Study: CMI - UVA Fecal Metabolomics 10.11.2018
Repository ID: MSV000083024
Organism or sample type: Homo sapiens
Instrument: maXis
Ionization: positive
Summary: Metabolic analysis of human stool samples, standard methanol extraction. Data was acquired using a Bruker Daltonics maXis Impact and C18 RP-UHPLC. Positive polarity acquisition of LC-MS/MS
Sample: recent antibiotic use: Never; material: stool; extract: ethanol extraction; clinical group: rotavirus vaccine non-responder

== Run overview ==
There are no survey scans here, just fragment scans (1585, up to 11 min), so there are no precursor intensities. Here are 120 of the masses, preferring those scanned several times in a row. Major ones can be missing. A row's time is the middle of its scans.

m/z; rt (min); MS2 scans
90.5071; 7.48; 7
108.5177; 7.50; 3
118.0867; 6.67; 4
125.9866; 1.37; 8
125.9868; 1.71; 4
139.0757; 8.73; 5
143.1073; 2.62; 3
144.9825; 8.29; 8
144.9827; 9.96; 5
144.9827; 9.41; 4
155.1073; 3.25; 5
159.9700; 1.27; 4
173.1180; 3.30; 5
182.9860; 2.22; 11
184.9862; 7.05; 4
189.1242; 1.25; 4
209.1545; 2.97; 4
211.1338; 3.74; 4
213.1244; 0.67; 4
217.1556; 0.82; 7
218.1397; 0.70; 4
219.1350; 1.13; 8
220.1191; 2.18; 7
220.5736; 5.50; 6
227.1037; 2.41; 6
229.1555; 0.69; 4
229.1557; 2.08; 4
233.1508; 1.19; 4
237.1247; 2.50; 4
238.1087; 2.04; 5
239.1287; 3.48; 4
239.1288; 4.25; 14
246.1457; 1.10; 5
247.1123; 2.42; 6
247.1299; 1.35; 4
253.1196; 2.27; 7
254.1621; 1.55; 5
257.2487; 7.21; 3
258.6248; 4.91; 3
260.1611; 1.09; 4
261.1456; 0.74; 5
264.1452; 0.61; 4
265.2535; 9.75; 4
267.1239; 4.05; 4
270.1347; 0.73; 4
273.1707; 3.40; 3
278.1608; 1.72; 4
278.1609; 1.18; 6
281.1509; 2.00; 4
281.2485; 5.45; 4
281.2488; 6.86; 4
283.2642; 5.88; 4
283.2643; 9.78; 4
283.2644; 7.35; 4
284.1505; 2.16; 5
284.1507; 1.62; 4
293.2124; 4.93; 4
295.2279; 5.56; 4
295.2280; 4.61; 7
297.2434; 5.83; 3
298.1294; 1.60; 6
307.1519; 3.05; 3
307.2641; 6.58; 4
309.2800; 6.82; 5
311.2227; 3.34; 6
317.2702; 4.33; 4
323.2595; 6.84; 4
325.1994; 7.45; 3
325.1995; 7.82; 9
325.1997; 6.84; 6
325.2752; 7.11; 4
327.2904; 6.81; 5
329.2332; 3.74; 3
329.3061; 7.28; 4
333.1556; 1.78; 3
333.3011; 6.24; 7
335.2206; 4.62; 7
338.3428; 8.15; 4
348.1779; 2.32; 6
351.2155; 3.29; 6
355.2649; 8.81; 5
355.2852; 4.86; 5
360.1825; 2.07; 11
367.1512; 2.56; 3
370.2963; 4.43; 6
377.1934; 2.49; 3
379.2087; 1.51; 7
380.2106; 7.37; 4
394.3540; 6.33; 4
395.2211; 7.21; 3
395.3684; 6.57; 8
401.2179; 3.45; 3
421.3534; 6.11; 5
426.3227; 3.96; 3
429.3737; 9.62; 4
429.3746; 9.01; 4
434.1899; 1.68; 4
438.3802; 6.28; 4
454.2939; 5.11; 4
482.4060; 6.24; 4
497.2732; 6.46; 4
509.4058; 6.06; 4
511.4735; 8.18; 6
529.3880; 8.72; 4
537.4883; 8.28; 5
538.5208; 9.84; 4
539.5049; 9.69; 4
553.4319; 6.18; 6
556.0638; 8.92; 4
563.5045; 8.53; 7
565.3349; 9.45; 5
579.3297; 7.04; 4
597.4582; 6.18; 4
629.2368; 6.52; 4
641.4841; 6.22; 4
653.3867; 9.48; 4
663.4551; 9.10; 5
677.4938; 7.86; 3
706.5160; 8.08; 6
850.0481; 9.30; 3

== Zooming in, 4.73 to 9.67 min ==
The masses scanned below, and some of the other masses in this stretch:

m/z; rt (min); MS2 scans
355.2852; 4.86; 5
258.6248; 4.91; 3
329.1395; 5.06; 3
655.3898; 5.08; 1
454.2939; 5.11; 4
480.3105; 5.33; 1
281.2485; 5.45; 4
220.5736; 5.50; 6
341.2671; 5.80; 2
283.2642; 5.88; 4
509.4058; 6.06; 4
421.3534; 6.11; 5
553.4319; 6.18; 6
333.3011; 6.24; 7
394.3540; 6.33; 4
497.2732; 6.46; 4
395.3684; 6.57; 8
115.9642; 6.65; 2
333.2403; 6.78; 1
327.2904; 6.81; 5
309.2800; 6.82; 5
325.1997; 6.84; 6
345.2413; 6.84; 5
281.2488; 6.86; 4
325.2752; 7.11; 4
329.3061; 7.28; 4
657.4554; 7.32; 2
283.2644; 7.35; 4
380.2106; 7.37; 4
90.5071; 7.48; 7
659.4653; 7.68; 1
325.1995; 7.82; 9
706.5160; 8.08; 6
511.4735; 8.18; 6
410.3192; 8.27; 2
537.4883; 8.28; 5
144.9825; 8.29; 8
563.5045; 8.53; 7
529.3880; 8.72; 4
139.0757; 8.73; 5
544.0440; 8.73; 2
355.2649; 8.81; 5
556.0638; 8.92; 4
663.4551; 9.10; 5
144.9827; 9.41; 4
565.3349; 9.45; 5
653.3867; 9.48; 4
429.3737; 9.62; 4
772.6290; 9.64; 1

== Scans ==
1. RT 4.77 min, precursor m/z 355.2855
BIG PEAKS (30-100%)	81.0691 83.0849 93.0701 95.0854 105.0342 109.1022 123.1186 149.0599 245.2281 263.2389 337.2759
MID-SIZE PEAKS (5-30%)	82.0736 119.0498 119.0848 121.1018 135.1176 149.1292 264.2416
Level 3: C21H38O4 | [M+H]+ | MG 18:2 or isomer. Double-bond position and branching are not determined. Belongs to monoacylglycerol.
Peaks: 337.2759: C21H37O3+ (H2O lost); 263.2389: C18H31O+ (C3H8O3 lost); 245.2281: C18H29+; 135.1176: C10H15+; 121.1018: C9H13+; 109.1022: C8H13+; 95.0854: C7H11+; 93.0701: C7H9+; 83.0849: C6H11+; 81.0691: C6H9+

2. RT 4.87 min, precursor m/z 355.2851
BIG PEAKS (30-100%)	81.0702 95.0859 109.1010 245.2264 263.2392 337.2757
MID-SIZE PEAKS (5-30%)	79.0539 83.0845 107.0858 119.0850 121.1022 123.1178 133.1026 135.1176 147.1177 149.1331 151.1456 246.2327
Composition C21H39O4+; not identified further. Confidence 1.00.
Peaks: 337.2757: C21H37O3+ (H2O lost); 245.2264: C18H29+; 149.1331: C11H17+; 147.1177: C11H15+; 135.1176: C10H15+; 123.1178: C9H15+; 121.1022: C9H13+; 119.0850: C9H11+; 109.1010: C8H13+; 107.0858: C8H11+; 95.0859: C7H11+; 81.0702: C6H9+; 79.0539: C6H7+

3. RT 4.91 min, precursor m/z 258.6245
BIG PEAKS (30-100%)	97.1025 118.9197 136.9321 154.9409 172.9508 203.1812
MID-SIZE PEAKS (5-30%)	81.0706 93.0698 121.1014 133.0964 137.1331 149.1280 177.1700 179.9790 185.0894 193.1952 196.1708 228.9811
Unknown.

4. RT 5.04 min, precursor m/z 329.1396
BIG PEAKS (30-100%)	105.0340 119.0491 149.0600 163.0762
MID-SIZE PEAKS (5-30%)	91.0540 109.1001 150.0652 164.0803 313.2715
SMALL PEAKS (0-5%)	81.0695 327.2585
Composition C19H21O5+; not identified further. Confidence 1.00. Likely class: Benzene and substituted derivatives.
Peaks: 163.0762: C10H11O2+; 149.0600: C9H9O2+; 119.0491: C8H7O+; 105.0340: C7H5O+; 91.0540: C7H7+; 81.0695: C6H9+

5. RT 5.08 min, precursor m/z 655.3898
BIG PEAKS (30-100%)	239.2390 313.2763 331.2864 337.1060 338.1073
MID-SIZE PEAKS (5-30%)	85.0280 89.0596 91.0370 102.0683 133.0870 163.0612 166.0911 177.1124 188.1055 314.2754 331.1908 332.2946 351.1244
Fragments with one fitting formula: 133.0870 C6H13O3+, 89.0596 C4H9O2+, 85.0280 C4H5O2+.

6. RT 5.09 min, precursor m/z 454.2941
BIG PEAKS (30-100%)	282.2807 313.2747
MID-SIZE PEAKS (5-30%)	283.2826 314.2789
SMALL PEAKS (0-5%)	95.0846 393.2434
[M+H]+ of LPE 16:0, C21H44NO7P (rule-based lipid annotation). Branching and the place of the chain on the backbone are not determined.
Peaks: 313.2747: C19H37O3+; 282.2807: C18H36NO+

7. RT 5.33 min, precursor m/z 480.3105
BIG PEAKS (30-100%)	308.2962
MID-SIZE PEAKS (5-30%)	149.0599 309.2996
[M+H]+ of C23H46NO7P; a weak lead is GP-NAE 18:1, CCCCCCCCC=CCCCCCCCC(=O)NCCOP(=O)(O)OCC(O)CO or something close to it. Confidence 0.58. Likely class: Glycerophospholipids.
Peaks: 308.2962: C20H38NO+; 149.0599: C9H9O2+

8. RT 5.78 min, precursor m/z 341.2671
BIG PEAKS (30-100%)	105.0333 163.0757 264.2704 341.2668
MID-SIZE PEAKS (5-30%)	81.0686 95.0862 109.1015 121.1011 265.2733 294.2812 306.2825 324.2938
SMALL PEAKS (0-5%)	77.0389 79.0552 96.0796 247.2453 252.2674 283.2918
Ion formula probably C18H38NaO4+. This ion alone may not settle the call.

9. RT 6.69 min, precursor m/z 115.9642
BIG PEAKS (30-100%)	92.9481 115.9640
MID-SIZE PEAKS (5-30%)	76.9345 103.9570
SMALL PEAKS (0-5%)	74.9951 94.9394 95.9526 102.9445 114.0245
Likely inorganic or metal-containing ion. This scan alone may not settle the call. Confidence 0.78.

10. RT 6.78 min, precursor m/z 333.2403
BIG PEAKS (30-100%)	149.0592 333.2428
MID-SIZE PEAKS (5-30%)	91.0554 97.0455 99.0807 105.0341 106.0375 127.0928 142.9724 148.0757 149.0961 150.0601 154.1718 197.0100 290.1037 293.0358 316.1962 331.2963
Ion formula probably C19H34NaO3+. This ion alone may not settle the call.

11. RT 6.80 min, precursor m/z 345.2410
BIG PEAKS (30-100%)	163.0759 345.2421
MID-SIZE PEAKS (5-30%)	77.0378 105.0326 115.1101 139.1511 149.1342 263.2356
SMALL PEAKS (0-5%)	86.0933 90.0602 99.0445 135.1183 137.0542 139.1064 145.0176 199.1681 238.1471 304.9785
Ion formula probably C20H34NaO3+. Confidence 0.51.
Peaks: 345.2421: precursor; 263.2356: C16H32NaO+ (C4H2O2 lost); 163.0759: C10H11O2+; 99.0445: C5H7O2+; 77.0378: C6H5+

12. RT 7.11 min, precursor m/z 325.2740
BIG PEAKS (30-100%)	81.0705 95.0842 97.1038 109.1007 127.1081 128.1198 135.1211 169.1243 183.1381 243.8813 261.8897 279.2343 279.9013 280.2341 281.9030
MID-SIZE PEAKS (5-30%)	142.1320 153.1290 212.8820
Ion formula probably C20H37O3+. This scan alone may not settle the call.

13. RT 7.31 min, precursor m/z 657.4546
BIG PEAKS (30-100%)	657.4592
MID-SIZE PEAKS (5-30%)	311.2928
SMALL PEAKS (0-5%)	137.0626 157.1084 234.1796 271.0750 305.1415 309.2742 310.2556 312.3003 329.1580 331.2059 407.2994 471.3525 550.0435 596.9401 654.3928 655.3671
Fragments with one fitting formula: 157.1084 C6H13N4O+.

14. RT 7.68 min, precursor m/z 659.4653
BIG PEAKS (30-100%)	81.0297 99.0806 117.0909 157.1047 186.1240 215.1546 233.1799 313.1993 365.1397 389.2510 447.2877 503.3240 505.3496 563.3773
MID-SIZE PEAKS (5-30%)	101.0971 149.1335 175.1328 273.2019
Fragments with one fitting formula: 149.1335 C11H17+, 101.0971 C6H13O+.

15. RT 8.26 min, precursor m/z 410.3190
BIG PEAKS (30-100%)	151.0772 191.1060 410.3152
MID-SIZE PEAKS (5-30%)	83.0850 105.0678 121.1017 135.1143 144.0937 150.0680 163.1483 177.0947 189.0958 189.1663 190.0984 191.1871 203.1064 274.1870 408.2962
Fragments with one fitting formula: 163.1483 C12H19+, 121.1017 C9H13+, 83.0850 C6H11+.

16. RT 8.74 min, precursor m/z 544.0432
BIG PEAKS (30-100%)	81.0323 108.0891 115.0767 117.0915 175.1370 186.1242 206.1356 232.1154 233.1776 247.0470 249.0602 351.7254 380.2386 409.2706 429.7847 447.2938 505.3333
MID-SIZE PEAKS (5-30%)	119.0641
Fragments with one fitting formula: 117.0915 C6H13O2+.

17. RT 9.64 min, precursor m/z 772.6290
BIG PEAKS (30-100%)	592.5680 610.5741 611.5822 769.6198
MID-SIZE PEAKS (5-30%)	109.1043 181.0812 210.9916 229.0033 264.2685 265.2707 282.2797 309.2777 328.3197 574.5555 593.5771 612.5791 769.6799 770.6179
Neutral losses: C6H10O5 to 610.5741.

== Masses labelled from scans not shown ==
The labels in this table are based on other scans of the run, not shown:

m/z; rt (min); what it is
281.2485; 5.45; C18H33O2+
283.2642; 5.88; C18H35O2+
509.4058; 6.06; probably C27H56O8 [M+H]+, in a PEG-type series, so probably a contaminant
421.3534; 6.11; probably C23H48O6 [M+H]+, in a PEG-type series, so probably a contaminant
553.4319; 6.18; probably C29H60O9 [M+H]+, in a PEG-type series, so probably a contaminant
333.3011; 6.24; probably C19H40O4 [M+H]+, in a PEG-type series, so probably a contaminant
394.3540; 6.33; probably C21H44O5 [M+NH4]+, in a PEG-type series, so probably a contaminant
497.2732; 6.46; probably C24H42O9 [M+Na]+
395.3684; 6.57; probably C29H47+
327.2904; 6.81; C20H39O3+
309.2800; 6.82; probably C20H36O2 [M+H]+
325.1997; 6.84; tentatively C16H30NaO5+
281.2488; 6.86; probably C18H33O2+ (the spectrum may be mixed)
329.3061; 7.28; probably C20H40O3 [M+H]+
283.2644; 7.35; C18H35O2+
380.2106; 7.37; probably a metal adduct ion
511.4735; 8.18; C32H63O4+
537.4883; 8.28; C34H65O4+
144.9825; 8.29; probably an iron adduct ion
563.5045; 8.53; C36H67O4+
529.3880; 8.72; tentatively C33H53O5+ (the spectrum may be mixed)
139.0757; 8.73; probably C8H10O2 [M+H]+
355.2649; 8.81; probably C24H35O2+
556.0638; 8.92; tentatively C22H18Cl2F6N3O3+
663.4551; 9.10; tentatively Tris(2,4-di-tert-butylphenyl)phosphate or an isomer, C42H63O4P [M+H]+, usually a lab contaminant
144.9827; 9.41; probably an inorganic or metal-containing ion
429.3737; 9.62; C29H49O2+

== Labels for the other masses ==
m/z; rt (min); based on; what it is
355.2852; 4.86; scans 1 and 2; tentatively MG 18:2 or an isomer, C21H38O4 [M+H]+
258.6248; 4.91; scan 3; not assigned
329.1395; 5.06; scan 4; C19H21O5+
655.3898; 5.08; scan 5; not assigned
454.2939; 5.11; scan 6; LPE 16:0, C21H44NO7P [M+H]+
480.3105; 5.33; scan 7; tentatively GP-NAE 18:1 or an isomer, C23H46NO7P [M+H]+
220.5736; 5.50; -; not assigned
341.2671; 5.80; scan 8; tentatively C18H38NaO4+
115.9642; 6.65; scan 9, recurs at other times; probably an inorganic or metal-containing ion (perhaps background, or a peak's tail)
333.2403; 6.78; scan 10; tentatively C19H34NaO3+
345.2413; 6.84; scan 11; tentatively C20H34NaO3+
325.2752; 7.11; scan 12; tentatively C20H37O3+
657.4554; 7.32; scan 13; not assigned
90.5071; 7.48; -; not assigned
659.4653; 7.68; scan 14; not assigned
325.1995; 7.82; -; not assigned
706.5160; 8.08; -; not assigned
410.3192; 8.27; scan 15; not assigned
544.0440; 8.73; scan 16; not assigned
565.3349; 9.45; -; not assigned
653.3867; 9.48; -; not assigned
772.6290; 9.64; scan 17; not assigned